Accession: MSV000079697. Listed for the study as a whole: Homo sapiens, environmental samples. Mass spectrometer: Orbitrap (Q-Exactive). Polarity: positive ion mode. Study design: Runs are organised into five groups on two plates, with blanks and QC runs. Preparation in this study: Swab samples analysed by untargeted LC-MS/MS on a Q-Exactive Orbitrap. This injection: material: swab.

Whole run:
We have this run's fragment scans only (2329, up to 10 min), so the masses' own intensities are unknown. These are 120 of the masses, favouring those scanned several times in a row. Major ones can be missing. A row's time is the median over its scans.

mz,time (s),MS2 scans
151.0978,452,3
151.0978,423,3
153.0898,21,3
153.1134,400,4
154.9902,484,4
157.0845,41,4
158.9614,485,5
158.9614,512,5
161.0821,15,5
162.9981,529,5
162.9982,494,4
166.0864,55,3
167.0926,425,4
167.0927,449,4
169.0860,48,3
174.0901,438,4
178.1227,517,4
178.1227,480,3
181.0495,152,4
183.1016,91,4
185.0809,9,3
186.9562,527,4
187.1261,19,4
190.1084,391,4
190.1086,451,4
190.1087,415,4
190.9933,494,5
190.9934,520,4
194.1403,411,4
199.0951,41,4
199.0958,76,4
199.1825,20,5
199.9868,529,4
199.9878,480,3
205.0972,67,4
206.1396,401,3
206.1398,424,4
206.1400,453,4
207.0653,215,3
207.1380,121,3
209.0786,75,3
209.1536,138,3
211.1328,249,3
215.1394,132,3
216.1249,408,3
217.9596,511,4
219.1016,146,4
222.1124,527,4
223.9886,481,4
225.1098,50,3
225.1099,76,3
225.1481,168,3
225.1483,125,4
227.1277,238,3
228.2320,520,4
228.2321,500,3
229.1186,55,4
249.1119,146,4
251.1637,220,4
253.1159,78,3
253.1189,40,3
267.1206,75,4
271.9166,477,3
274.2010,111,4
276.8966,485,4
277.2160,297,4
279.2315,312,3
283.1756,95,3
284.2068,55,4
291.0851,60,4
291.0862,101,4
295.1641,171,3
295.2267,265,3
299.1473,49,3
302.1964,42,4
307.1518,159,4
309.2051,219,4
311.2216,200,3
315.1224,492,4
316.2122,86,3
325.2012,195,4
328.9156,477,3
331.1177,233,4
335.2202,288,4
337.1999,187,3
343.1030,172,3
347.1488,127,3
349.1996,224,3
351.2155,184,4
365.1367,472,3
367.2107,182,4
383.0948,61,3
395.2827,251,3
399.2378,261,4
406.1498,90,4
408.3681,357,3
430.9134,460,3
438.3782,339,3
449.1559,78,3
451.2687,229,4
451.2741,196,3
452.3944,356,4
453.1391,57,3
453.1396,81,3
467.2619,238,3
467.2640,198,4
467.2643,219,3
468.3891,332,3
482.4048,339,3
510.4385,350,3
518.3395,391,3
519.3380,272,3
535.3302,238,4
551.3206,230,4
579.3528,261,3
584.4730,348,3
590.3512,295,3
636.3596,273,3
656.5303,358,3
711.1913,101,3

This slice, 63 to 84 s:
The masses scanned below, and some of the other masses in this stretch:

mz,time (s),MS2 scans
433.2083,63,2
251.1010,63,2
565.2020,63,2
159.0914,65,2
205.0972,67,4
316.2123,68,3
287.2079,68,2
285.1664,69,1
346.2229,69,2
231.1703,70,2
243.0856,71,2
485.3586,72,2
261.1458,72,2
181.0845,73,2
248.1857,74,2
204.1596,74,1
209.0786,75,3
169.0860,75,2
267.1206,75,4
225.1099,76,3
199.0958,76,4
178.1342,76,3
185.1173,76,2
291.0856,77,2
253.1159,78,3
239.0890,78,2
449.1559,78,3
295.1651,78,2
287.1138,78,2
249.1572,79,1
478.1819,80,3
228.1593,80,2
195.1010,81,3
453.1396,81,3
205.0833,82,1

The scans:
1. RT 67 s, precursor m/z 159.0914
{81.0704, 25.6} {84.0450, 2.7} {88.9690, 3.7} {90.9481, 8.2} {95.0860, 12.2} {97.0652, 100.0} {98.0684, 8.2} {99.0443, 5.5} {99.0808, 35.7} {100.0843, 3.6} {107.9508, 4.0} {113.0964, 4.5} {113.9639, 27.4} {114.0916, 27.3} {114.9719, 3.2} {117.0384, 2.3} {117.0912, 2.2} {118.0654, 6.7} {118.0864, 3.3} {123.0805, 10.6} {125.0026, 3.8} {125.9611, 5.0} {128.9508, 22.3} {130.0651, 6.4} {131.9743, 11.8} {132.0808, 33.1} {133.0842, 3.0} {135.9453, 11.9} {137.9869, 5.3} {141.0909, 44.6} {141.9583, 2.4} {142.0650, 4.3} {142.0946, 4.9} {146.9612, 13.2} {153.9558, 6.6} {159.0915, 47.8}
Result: Best ion formula, uncertain: C10H11N2+. This scan alone may not settle the call. Much of the strong signal is not assigned to this ion.

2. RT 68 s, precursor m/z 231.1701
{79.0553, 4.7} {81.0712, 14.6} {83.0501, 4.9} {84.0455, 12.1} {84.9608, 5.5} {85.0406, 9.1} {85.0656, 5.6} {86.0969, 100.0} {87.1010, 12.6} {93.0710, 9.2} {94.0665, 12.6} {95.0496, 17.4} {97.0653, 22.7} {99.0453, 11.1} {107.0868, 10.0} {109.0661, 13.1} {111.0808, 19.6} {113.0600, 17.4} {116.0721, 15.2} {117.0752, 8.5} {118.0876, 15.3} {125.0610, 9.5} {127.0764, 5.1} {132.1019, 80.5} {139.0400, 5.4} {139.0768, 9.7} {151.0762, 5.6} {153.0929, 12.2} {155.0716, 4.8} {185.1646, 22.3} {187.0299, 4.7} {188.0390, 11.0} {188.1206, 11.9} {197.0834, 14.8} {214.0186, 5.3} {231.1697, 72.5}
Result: C11H23N2O3+; most likely C11H22N2O3 as [M+H]+. No structure assigned. (p = 0.80). Likely class: Carboxylic acids and derivatives.
Peak formulas, by exact mass:
  231.1697 precursor
  185.1646 C10H21N2O+ (loss of CH2O2)
  132.1019 C6H14NO2+ (loss of C5H9NO)
  127.0764 C7H11O2+ (loss of C4H12N2O)
  113.0600 C6H9O2+ (loss of C5H14N2O)
  111.0808 C7H11O+ (loss of C4H12N2O2)
  97.0653 C6H9O+ (loss of C5H14N2O2)
  95.0496 C6H7O+
  86.0969 C5H12N+ (loss of C6H11NO3)
  85.0656 C5H9O+ (loss of C6H14N2O2)
  85.0406 C3H5N2O+ (loss of C8H18O2)
  83.0501 C5H7O+ (loss of C6H16N2O2)
Structure candidates for C11H22N2O3 [M+H]+, most likely first:
  2-(5-aminopentanoylamino)-4-methylpentanoic acid, CC(C)CC(NC(=O)CCCCN)C(=O)O (0.21)
  Valylleucine, CC(C)CC(NC(=O)C(N)C(C)C)C(=O)O (0.06)
  not listed (0.73)

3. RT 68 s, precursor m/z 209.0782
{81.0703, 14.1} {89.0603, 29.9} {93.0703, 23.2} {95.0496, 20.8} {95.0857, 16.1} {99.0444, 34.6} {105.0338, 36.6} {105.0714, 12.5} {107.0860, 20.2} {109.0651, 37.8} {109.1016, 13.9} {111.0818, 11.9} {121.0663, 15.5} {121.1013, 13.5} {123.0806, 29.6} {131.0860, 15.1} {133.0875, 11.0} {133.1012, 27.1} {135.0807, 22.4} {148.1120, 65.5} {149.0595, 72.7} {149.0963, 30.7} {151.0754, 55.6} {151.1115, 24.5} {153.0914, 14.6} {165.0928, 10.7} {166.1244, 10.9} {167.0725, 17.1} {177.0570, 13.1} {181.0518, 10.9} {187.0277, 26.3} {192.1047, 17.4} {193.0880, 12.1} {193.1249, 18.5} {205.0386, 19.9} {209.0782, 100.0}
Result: Best ion formula, uncertain: C9H14NaO4+. This scan alone may not settle the call.

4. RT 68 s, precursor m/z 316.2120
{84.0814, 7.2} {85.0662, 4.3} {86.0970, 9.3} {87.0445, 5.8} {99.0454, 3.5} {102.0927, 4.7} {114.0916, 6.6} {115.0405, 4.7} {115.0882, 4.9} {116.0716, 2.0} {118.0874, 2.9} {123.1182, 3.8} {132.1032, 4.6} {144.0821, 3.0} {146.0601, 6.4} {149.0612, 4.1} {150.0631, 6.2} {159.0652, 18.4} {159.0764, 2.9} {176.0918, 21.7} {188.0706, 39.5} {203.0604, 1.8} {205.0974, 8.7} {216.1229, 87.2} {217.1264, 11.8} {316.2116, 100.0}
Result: C16H30NO5+; most likely C16H29NO5 as [M+H]+. No structure assigned. This scan alone may not settle the call. (p = 0.92).
Peak formulas, by exact mass:
  316.2116 precursor
  216.1229 C10H18NO4+ (loss of C6H12O)
  176.0918 C7H14NO4+ (loss of C9H16O)
  159.0652 C7H11O4+ (loss of C9H19NO)
  146.0601 C9H8NO+
  114.0916 C6H12NO+
  87.0445 C4H7O2+
  86.0970 C5H12N+
  84.0814 C5H10N+
Structure candidates for C16H29NO5 [M+H]+, most likely first:
  COC(=O)CCC(=O)OCCN1C(C)(C)CC(O)CC1(C)C (0.44)
  C=C(CC(=O)OC)OOCCN1C(C)(C)CC(O)CC1(C)C (0.05)
  COC(=O)CCC(=O)OCCN1C(C)(C)CCC(O)C1(C)C (0.03)
  not listed (0.48)

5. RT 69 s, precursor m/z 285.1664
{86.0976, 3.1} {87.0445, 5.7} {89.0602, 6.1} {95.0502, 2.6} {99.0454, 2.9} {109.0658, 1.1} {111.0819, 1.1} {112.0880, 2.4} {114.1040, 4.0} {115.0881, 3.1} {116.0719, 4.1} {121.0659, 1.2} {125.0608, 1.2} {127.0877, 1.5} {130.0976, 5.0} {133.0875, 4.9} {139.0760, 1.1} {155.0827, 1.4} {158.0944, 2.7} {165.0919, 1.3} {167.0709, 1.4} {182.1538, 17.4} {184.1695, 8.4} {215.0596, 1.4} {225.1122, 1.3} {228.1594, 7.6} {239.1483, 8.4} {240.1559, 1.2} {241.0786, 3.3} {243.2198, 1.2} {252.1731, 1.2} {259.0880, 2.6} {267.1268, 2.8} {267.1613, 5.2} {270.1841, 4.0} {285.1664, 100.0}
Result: Fragments with one fitting formula: 130.0976 C5H12N3O+, 89.0602 C4H9O2+, 87.0445 C4H7O2+. Possible markers: 89.0602 (polyethylene glycol unit).

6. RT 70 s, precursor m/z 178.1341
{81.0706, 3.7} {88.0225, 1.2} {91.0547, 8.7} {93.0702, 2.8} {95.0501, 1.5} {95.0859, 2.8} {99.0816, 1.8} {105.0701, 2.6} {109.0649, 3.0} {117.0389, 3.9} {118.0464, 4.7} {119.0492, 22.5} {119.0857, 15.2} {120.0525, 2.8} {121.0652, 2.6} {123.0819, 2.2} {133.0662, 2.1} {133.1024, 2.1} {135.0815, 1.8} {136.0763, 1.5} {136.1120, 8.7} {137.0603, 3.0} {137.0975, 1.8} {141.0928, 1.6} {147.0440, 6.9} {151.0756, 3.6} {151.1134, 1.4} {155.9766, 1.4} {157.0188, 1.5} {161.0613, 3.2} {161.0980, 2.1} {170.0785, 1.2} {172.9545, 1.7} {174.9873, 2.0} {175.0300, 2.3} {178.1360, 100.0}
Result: Fragments with one fitting formula: 136.1120 C9H14N+, 121.0652 C8H9O+, 119.0857 C9H11+, 109.0649 C7H9O+, 105.0701 C8H9+, 95.0859 C7H11+, 93.0702 C7H9+, 91.0547 C7H7+, 81.0706 C6H9+. Possible markers: 91.0547 (benzyl or tropylium).

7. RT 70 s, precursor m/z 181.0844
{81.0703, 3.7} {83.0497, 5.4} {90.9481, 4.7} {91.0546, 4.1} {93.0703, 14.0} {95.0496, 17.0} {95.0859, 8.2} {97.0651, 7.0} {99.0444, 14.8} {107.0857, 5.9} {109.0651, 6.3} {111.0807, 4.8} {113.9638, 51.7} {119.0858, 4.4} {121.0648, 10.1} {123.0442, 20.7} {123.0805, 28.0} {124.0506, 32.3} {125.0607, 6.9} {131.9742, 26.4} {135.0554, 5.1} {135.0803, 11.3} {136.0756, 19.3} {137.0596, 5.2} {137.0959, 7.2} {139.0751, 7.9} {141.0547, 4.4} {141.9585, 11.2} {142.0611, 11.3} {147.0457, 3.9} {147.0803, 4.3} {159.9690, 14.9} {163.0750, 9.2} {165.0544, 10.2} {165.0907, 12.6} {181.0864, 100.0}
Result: C10H13O3+; most likely C10H12O3 as [M+H]+. No structure assigned. (p = 0.76).
Peak formulas, by exact mass:
  181.0864 precursor
  165.0544 C9H9O3+ (loss of CH4)
  163.0750 C10H11O2+ (loss of H2O)
  141.0547 C7H9O3+ (loss of C3H4)
  139.0751 C8H11O2+ (loss of C2H2O)
  137.0959 C9H13O+ (loss of CO2)
  137.0596 C8H9O2+ (loss of C2H4O)
  125.0607 C7H9O2+ (loss of C3H4O)
  123.0442 C7H7O2+ (loss of C3H6O)
  121.0648 C8H9O+ (loss of C2H4O2)
  119.0858 C9H11+ (loss of CH2O3)
  111.0807 C7H11O+ (loss of C3H2O2)
  109.0651 C7H9O+ (loss of C3H4O2)
  107.0857 C8H11+ (loss of C2H2O3)
  99.0444 C5H7O2+ (loss of C5H6O)
  97.0651 C6H9O+ (loss of C4H4O2)
  95.0859 C7H11+ (loss of C3H2O3)
  95.0496 C6H7O+ (loss of C4H6O2)
  93.0703 C7H9+ (loss of C3H4O3)
  91.0546 C7H7+ (loss of C3H6O3)
  83.0497 C5H7O+ (loss of C5H6O2)
  81.0703 C6H9+ (loss of C4H4O3)

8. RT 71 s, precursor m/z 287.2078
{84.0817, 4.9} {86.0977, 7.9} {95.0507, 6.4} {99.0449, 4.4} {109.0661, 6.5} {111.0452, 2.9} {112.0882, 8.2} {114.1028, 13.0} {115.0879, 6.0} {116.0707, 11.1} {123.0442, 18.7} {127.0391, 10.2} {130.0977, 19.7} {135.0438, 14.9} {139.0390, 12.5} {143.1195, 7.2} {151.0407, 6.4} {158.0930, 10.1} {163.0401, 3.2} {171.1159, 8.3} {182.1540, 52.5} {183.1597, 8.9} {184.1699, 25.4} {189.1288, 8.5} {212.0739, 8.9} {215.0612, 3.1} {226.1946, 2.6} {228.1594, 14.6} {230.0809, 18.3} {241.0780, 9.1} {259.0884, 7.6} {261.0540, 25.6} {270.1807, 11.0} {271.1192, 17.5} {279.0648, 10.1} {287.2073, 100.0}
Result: Precursor loses NH3 to 270.1807. Fragments with one fitting formula: 130.0977 C5H12N3O+, 116.0707 C5H10NO2+, 114.1028 C5H12N3+.

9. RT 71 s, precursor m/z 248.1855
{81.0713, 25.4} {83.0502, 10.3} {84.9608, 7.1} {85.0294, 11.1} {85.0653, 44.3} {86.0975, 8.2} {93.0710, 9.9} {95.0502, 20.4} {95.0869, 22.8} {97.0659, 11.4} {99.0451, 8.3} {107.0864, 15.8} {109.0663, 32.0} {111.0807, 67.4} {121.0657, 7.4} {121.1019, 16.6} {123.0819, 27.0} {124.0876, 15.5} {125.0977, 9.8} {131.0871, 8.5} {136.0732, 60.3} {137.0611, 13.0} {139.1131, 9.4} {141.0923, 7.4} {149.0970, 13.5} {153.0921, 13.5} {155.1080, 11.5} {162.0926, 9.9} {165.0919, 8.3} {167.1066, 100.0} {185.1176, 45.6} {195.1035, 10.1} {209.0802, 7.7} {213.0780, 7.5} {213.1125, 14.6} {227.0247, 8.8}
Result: Best ion formula, uncertain: C12H26NO4+. (p = 0.56).
Peak formulas, by exact mass:
  185.1176 C10H17O3+
  167.1066 C10H15O2+
  153.0921 C9H13O2+
  149.0970 C10H13O+
  121.0657 C8H9O+
  111.0807 C7H11O+
  107.0864 C8H11+
  85.0653 C5H9O+ (loss of C7H17NO3)
  85.0294 C4H5O2+
  83.0502 C5H7O+

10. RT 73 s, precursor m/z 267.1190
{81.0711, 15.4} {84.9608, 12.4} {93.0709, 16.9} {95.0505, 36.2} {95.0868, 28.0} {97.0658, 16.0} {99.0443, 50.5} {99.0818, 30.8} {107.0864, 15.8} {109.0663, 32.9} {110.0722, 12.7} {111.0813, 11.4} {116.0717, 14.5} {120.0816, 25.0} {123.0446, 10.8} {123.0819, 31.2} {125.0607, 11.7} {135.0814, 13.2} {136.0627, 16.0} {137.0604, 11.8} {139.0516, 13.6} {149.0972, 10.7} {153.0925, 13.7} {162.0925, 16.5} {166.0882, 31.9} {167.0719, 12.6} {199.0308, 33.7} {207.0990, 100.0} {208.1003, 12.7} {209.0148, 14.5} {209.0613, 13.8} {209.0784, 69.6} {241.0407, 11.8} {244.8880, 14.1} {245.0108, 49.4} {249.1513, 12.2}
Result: Precursor loses C2H4O2 to 207.0990. Fragments with one fitting formula: 107.0864 C8H11+, 99.0443 C5H7O2+.

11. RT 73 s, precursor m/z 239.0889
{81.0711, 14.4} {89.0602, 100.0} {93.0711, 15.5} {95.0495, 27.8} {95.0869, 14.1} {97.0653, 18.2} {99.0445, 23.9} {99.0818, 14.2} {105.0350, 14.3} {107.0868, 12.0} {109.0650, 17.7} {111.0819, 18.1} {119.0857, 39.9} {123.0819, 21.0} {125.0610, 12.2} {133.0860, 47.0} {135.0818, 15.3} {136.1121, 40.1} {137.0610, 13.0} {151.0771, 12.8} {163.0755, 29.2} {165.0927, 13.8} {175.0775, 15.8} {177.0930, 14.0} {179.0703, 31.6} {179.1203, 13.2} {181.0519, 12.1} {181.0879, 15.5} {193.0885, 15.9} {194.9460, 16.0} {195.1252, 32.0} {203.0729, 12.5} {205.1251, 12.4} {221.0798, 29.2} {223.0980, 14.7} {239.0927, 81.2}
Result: Fragments with one fitting formula: 133.0860 C6H13O3+, 109.0650 C7H9O+, 99.0445 C5H7O2+, 97.0653 C6H9O+, 95.0495 C6H7O+, 89.0602 C4H9O2+. Possible markers: 133.0860 (polyethylene glycol unit), 89.0602 (polyethylene glycol unit).

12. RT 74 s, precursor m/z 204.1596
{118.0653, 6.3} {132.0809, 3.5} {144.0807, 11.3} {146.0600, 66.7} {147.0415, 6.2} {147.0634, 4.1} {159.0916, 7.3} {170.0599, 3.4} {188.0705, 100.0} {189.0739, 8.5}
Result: Best ion formula, uncertain: C10H22NO3+. This scan alone may not settle the call. Much of the strong signal is not assigned to this ion.

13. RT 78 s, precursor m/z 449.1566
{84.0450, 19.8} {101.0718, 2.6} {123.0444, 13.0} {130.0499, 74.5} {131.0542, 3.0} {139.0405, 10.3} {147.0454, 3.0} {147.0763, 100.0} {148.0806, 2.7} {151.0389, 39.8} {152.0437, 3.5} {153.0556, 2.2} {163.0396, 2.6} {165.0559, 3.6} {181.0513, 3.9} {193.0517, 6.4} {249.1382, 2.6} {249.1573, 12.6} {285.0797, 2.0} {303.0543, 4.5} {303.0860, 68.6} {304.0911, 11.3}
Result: C21H25N2O9+; most likely C21H24N2O9 as [M+H]+. No structure assigned. (p = 0.88).
Peak formulas, by exact mass:
  303.0860 C16H15O6+ (loss of C5H10N2O3)
  151.0389 C8H7O3+
  147.0763 C5H11N2O3+
  130.0499 C5H8NO3+
  123.0444 C7H7O2+
  84.0450 C4H6NO+
Structure candidates for C21H24N2O9 [M+H]+, most likely first:
  NC(=O)CCC(NCc1c(O)cc(O)c2c1OC(c1ccc(O)c(O)c1)C(O)C2)C(=O)O (in silico) (0.15)
  not listed (0.85)

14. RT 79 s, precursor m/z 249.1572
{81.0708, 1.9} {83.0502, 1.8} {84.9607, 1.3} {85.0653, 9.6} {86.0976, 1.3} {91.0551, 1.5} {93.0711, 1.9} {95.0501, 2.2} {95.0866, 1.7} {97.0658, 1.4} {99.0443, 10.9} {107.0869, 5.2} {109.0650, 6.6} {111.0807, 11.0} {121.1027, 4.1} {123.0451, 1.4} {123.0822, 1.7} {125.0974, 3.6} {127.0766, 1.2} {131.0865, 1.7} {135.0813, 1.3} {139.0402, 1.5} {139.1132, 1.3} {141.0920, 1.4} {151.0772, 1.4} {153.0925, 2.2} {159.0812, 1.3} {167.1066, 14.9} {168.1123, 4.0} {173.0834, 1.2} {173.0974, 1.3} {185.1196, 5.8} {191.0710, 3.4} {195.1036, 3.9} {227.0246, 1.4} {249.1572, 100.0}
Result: The ion is C12H22N2NaO2+. This scan alone may not settle the call. (p = 0.97).
Peak formulas, by exact mass:
  249.1572 precursor
  167.1066 C10H15O2+ (loss of C2H7N2Na)
  141.0920 C8H13O2+ (loss of C4H9N2Na)
  131.0865 C10H11+
  111.0807 C7H11O+ (loss of C5H11N2NaO)
  109.0650 C7H9O+ (loss of C5H13N2NaO)
  99.0443 C5H7O2+ (loss of C7H15N2Na)
  97.0658 C6H9O+ (loss of C6H13N2NaO)
  95.0501 C6H7O+ (loss of C6H15N2NaO)
  91.0551 C7H7+
  85.0653 C5H9O+ (loss of C7H13N2NaO)
  83.0502 C5H7O+ (loss of C7H15N2NaO)
  81.0708 C6H9+ (loss of C6H13N2NaO2)
Structure candidates for C6H11NO [2M+Na]+, most likely first:
  N-Formylpiperidine, O=CN1CCCCC1 (0.09)
  3-(2-methylpropyl)aziridin-2-one, CC(C)CC1NC1=O (0.03)
  not listed (0.88)

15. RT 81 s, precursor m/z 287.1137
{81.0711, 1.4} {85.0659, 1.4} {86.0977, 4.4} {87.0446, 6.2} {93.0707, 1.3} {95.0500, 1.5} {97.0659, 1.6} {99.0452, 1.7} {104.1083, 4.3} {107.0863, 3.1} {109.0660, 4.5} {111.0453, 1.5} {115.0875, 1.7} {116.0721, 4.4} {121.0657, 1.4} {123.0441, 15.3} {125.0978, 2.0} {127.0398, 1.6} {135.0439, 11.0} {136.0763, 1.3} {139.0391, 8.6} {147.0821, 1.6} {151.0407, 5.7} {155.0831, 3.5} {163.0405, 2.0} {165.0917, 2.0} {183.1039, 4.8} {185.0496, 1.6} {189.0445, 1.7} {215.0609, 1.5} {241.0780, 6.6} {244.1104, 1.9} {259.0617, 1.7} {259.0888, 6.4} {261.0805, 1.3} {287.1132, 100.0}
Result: Ranked ion formulas (unconfirmed): C14H15N4O3+ 0.15. Fragments with one fitting formula: 165.0917 C10H13O2+, 139.0391 C7H7O3+, 136.0763 C8H10NO+, 127.0398 C6H7O3+, 123.0441 C7H7O2+, 107.0863 C8H11+, 93.0707 C7H9+, 87.0446 C4H7O2+.

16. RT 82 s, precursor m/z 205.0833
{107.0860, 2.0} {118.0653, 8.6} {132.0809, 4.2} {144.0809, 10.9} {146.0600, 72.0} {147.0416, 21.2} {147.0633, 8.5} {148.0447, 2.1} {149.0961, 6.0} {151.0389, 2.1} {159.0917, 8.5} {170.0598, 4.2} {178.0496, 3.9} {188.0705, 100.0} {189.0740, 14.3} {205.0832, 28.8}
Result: Best ion formula, uncertain: C10H14NaO3+. Much of the strong signal is not assigned to this ion.

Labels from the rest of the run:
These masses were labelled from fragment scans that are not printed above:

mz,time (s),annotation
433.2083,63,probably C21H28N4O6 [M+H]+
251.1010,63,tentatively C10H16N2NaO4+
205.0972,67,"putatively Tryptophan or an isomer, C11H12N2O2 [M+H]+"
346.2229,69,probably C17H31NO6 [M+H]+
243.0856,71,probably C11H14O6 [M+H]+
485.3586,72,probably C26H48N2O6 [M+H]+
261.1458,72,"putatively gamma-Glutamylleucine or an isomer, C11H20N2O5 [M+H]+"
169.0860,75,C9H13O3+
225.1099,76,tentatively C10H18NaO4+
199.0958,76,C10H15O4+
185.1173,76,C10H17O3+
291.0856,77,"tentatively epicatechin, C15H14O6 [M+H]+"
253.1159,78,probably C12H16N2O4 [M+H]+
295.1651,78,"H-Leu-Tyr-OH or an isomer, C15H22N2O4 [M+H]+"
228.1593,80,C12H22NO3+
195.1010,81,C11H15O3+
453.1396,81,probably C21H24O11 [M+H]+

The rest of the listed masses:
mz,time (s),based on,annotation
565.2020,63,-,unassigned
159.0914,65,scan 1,tentatively C10H11N2+ (the spectrum may be mixed)
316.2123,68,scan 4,probably C16H29NO5 [M+H]+
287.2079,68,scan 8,unassigned
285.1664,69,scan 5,unassigned
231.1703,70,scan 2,probably C11H22N2O3 [M+H]+
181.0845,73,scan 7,probably C10H12O3 [M+H]+
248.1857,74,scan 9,tentatively C12H26NO4+
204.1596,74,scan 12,tentatively C10H22NO3+ (the spectrum may be mixed)
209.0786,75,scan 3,tentatively C9H14NaO4+
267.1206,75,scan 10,unassigned
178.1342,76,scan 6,unassigned
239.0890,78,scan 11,unassigned
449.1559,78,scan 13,probably C21H24N2O9 [M+H]+
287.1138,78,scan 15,unassigned
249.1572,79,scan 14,probably C12H22N2NaO2+
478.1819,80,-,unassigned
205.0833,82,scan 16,tentatively C10H14NaO3+ (the spectrum may be mixed)